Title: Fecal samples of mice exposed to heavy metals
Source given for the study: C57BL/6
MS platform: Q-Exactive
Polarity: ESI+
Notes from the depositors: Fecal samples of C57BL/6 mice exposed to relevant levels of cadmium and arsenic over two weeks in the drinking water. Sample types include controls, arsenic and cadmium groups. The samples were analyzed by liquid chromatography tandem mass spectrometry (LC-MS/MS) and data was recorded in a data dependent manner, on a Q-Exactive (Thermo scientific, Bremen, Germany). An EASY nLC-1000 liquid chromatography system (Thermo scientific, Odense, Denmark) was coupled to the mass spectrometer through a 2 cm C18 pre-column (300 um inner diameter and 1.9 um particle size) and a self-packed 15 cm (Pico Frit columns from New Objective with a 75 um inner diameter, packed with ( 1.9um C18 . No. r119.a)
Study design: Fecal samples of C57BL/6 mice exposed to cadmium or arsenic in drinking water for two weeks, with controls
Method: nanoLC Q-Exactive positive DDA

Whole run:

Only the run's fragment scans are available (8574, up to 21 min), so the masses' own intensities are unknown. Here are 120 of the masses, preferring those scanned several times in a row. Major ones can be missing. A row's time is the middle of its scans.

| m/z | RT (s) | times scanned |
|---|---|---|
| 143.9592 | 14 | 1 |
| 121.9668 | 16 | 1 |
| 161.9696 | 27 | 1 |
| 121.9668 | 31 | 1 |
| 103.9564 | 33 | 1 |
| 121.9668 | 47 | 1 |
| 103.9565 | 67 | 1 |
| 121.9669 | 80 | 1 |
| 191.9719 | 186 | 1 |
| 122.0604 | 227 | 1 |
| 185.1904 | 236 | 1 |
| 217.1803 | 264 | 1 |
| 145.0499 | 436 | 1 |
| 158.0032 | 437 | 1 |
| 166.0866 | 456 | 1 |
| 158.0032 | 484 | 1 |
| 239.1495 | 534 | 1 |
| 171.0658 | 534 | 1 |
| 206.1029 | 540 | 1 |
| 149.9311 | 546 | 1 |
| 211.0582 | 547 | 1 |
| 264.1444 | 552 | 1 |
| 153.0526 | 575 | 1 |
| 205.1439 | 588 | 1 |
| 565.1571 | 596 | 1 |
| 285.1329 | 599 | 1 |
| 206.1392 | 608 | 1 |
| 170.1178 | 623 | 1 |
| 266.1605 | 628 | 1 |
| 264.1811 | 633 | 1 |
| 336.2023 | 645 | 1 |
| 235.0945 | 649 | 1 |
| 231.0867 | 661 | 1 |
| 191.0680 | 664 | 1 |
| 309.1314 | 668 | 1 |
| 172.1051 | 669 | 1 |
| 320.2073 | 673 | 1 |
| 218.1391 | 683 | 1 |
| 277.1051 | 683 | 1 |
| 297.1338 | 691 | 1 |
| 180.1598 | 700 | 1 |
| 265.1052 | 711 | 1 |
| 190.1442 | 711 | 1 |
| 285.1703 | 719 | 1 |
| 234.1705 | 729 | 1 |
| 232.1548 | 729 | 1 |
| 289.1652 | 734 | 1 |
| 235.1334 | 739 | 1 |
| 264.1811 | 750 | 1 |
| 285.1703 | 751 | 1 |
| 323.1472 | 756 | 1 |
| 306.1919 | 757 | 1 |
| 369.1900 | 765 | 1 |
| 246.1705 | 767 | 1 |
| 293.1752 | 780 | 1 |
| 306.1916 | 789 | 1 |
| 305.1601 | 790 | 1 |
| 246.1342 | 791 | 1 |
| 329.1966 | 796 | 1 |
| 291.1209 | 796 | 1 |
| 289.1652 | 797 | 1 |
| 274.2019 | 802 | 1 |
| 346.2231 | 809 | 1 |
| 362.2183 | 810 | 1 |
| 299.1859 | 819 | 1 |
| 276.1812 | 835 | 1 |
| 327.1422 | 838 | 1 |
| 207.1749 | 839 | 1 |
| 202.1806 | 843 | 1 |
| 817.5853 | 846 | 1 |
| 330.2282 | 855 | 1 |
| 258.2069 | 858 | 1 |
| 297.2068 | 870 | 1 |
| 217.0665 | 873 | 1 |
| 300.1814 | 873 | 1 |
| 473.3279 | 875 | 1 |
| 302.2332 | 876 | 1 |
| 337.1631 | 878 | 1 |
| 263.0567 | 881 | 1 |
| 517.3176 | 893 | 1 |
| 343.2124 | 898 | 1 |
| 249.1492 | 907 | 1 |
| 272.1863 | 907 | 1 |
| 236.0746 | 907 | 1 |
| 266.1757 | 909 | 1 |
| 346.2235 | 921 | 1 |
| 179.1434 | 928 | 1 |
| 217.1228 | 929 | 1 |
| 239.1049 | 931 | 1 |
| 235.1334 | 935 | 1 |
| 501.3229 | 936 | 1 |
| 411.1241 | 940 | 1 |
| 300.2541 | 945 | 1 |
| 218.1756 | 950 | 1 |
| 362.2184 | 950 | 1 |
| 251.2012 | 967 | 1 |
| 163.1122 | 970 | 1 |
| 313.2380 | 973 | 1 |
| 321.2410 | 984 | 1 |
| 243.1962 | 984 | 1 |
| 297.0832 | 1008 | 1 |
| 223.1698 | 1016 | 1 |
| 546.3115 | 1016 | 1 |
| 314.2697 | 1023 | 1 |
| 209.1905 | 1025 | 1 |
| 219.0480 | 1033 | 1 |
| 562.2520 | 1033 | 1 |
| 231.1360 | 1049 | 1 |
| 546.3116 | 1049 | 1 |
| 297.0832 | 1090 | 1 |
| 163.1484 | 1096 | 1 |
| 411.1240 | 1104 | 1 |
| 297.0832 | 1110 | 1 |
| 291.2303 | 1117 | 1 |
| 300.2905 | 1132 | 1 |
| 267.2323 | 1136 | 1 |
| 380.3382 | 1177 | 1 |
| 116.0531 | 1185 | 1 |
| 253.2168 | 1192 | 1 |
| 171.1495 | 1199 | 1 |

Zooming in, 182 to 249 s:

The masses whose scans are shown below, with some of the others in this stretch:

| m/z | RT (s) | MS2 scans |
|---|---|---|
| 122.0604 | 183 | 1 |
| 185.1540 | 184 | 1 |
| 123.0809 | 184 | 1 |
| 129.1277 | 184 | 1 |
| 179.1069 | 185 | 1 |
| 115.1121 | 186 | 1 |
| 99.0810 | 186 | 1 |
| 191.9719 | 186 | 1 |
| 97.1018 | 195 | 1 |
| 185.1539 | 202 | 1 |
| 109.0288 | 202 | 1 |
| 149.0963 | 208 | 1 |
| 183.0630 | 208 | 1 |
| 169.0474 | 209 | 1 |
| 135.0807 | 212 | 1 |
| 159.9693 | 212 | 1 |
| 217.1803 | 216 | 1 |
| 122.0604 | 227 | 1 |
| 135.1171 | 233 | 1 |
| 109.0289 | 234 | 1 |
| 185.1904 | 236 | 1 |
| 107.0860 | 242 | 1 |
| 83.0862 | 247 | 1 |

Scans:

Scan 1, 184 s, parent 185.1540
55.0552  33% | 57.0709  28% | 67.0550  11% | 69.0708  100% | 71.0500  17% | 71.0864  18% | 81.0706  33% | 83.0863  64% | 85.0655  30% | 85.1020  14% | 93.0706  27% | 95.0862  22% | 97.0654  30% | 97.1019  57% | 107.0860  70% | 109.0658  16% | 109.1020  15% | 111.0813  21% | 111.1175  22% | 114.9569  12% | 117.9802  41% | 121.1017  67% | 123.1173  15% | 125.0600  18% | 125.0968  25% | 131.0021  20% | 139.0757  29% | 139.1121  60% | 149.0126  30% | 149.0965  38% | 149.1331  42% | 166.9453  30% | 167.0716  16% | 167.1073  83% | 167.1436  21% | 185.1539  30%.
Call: Composition C11H21O2+; not identified further. Confidence 0.92.

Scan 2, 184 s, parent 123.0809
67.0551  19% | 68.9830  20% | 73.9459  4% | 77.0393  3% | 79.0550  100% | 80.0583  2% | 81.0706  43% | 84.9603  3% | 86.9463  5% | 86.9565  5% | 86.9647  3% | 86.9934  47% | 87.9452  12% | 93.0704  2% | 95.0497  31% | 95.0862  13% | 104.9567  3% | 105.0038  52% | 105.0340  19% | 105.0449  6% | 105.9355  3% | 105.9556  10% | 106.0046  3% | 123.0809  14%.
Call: C8H11O+; most likely C8H10O as [M+H]+. No structure assigned. Confidence 0.98.
Candidates for C8H10O [M+H]+, with the chance of each: 6% 1-Phenylethanol, CC(O)c1ccccc1 | 4% 4-Ethylphenol, CCc1ccc(O)cc1 | 90% other

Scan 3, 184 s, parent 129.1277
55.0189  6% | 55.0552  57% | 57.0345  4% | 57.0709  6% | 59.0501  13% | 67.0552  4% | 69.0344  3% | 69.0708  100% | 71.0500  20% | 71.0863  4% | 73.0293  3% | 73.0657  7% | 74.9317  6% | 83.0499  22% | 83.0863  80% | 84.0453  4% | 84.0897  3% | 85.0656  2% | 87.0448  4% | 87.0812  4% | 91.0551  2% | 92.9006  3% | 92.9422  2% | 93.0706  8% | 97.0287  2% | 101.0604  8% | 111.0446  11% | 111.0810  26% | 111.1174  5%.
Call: C8H17O+; most likely C8H16O as [M+H]+. No structure assigned. Confidence 0.96.
Candidates for C8H16O [M+H]+, with the chance of each: 11% 1-Octen-3-ol, C=CC(O)CCCCC | 3% 3,4-dimethylhexanal, CCC(C)C(C)CC=O | 86% other

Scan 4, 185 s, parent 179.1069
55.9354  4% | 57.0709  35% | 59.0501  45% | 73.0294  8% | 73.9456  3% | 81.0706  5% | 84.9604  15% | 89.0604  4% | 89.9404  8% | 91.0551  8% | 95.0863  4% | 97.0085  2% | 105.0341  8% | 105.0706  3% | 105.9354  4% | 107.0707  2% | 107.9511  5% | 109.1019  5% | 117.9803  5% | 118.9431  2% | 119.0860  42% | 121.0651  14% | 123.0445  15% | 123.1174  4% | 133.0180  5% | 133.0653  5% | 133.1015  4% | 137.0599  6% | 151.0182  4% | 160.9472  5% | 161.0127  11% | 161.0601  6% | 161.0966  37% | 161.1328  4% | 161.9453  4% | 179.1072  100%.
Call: Composition C11H15O2+; not identified further. Confidence 1.00.

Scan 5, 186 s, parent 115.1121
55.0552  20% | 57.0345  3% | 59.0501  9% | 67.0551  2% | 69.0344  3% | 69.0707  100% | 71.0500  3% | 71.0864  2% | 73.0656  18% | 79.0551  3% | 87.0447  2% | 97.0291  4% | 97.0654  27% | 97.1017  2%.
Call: C7H15O+; most likely C7H14O as [M+H]+. No structure assigned. Confidence 0.94. Likely class: Organooxygen compounds.

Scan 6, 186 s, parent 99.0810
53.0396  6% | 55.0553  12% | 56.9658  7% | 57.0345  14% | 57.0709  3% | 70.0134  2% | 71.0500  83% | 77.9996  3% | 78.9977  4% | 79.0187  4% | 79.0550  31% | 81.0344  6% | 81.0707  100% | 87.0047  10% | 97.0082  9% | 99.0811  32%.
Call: Composition C6H11O+; not identified further. Confidence 0.92.

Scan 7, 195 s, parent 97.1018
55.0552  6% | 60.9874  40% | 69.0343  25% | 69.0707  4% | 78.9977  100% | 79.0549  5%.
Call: Best ion formula, uncertain: C7H13+. This ion alone may not settle the call.

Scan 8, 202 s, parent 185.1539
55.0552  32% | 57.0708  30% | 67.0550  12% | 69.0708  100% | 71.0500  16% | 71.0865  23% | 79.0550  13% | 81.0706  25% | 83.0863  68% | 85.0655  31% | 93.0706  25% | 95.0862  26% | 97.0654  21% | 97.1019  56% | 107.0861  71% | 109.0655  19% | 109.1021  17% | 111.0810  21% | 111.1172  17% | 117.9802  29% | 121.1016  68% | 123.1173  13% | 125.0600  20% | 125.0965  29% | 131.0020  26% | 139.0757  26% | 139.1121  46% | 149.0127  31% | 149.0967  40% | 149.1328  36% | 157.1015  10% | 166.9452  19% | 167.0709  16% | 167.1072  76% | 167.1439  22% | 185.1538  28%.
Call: Tentatively delta-Undecalactone, CCCCCCC1CCCC(=O)O1 or a related isomer (C11H20O2, [M+H]+). Confidence 0.60.
Candidates for C11H20O2 [M+H]+, with the chance of each: 16% delta-Undecalactone, CCCCCCC1CCCC(=O)O1 | 4% CCCCCCC1(C)CCC(=O)O1 | 80% other

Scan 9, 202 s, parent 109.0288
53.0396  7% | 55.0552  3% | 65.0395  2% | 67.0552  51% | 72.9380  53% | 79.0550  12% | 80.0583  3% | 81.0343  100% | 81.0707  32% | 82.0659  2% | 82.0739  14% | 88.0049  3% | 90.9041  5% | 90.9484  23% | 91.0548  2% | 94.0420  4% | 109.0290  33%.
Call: Composition C6H5O2+; not identified further.

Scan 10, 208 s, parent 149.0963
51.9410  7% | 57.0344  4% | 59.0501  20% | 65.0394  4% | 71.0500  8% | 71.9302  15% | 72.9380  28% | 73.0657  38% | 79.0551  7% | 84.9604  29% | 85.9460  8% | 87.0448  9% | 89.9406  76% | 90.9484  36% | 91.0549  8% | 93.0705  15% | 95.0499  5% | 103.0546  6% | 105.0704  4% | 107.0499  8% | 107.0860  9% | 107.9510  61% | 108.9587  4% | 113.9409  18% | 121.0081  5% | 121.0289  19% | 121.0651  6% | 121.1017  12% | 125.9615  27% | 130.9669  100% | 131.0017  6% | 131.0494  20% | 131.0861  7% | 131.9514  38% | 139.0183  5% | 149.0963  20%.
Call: Best ion formula, uncertain: C10H13O+. This ion alone may not settle the call. Some main peaks are unassigned, so the spectrum may be mixed.

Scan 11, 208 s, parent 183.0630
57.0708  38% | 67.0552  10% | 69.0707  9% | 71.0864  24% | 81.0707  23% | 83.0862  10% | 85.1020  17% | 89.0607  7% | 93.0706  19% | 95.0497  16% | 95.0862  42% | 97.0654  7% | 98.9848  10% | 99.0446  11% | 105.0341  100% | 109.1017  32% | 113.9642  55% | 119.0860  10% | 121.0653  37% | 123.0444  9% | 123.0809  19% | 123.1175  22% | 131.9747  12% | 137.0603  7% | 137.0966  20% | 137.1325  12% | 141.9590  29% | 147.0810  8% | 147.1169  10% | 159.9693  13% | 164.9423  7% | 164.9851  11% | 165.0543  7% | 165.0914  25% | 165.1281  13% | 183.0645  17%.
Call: Best ion formula, uncertain: C7H12NaO4+. This ion alone may not settle the call.

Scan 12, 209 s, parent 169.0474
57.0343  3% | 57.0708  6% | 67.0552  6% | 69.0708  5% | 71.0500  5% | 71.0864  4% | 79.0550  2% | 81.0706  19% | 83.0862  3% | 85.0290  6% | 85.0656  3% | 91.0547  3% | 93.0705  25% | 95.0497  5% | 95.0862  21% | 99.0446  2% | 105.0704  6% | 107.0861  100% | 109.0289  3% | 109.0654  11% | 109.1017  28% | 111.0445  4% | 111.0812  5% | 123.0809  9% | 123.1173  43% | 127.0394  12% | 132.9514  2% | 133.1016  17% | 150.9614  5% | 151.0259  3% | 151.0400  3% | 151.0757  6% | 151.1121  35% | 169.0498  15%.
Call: Best ion formula, uncertain: C6H10NaO4+. This ion alone may not settle the call. Some main peaks are unassigned, so the spectrum may be mixed.

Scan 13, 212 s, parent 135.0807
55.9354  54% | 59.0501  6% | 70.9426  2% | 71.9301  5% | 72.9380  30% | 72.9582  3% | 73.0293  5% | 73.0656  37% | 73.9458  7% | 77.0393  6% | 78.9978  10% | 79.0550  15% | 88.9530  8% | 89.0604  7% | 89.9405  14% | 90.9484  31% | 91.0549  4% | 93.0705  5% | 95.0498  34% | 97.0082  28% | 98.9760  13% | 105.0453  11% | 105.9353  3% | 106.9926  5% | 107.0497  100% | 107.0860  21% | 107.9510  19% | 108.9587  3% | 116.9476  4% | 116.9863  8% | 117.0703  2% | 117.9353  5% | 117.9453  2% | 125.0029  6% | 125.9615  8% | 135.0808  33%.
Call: Composition C9H11O+; not identified further.

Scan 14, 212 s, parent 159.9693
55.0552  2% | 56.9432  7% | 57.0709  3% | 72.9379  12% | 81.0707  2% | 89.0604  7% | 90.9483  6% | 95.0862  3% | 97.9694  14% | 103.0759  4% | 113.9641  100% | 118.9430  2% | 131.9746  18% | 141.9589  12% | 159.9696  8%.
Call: Likely inorganic or metal-containing ion. Confidence 0.80.

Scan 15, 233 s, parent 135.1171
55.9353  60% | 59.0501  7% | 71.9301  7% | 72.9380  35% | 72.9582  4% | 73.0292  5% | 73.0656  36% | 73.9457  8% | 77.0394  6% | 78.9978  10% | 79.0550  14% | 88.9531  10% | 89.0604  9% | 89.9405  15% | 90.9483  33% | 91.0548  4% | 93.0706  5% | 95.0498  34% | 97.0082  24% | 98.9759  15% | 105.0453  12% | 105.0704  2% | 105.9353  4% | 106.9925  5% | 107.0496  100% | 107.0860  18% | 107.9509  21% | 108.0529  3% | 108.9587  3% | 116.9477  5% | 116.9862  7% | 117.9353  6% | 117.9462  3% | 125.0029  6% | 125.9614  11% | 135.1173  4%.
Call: Best ion formula, uncertain: C10H15+. This spectrum alone may not be enough to confirm it. Some main peaks are unassigned, so the spectrum may be mixed.

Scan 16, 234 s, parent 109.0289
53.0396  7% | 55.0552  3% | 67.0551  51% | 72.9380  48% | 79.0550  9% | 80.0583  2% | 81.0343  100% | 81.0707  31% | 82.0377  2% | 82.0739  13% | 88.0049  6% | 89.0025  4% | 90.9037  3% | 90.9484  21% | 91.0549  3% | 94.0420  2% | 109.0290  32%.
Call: Composition C6H5O2+; not identified further.

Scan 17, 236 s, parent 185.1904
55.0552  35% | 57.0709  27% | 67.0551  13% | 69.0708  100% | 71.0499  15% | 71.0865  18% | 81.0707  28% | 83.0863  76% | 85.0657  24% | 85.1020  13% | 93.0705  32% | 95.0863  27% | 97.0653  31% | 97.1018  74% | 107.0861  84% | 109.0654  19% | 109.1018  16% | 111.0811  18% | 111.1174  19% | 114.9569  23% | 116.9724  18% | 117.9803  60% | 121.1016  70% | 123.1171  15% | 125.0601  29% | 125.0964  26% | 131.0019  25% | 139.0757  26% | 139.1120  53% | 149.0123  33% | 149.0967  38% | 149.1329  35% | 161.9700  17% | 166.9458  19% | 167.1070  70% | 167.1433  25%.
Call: C12H25O+; most likely C12H24O as [M+H]+. No structure assigned. Some main peaks are unassigned, so the spectrum may be mixed.

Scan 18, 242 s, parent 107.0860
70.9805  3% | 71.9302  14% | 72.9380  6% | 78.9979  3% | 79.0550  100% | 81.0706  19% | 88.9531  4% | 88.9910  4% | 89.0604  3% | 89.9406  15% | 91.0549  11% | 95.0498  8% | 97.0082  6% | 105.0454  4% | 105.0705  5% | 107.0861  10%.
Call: Best ion formula, uncertain: C8H11+. Confidence 0.82.

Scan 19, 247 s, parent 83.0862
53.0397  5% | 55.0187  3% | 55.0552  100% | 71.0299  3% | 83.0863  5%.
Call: Best ion formula, uncertain: C6H11+. Confidence 0.86.

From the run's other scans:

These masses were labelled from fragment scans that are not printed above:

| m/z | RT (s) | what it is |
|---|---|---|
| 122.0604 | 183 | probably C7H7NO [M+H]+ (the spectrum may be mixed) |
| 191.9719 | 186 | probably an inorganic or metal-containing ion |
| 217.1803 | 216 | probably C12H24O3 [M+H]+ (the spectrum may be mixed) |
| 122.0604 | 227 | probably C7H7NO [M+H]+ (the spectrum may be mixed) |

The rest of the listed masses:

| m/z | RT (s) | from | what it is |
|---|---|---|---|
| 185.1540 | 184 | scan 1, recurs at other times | C11H21O2+ (perhaps background, or a peak's tail) |
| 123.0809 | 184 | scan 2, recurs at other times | probably C8H10O [M+H]+ (perhaps background, or a peak's tail) |
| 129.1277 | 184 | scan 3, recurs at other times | probably C8H16O [M+H]+ (perhaps background, or a peak's tail) |
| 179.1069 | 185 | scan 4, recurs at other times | C11H15O2+ (perhaps background, or a peak's tail) |
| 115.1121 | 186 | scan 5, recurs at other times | probably C7H14O [M+H]+ (perhaps background, or a peak's tail) |
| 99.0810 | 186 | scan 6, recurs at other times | C6H11O+ (perhaps background, or a peak's tail) |
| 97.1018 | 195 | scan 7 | tentatively C7H13+ |
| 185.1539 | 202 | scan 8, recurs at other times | tentatively delta-Undecalactone or an isomer, C11H20O2 [M+H]+ (perhaps background, or a peak's tail) |
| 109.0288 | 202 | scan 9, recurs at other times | probably C6H5O2+ (perhaps background, or a peak's tail) |
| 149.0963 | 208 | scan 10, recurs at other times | tentatively C10H13O+ (the spectrum may be mixed) (perhaps background, or a peak's tail) |
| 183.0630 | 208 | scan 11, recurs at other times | tentatively C7H12NaO4+ (perhaps background, or a peak's tail) |
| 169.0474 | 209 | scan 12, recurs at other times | tentatively C6H10NaO4+ (the spectrum may be mixed) (perhaps background, or a peak's tail) |
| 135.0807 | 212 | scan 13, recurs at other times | probably C9H11O+ (perhaps background, or a peak's tail) |
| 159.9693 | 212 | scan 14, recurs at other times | probably an inorganic or metal-containing ion (perhaps background, or a peak's tail) |
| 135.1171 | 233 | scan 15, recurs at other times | tentatively C10H15+ (the spectrum may be mixed) (perhaps background, or a peak's tail) |
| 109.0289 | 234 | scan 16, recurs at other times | probably C6H5O2+ (perhaps background, or a peak's tail) |
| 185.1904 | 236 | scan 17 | probably C12H24O [M+H]+ (the spectrum may be mixed) |
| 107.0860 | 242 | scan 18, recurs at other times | tentatively C8H11+ (perhaps background, or a peak's tail) |
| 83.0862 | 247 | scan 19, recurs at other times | tentatively C6H11+ (perhaps background, or a peak's tail) |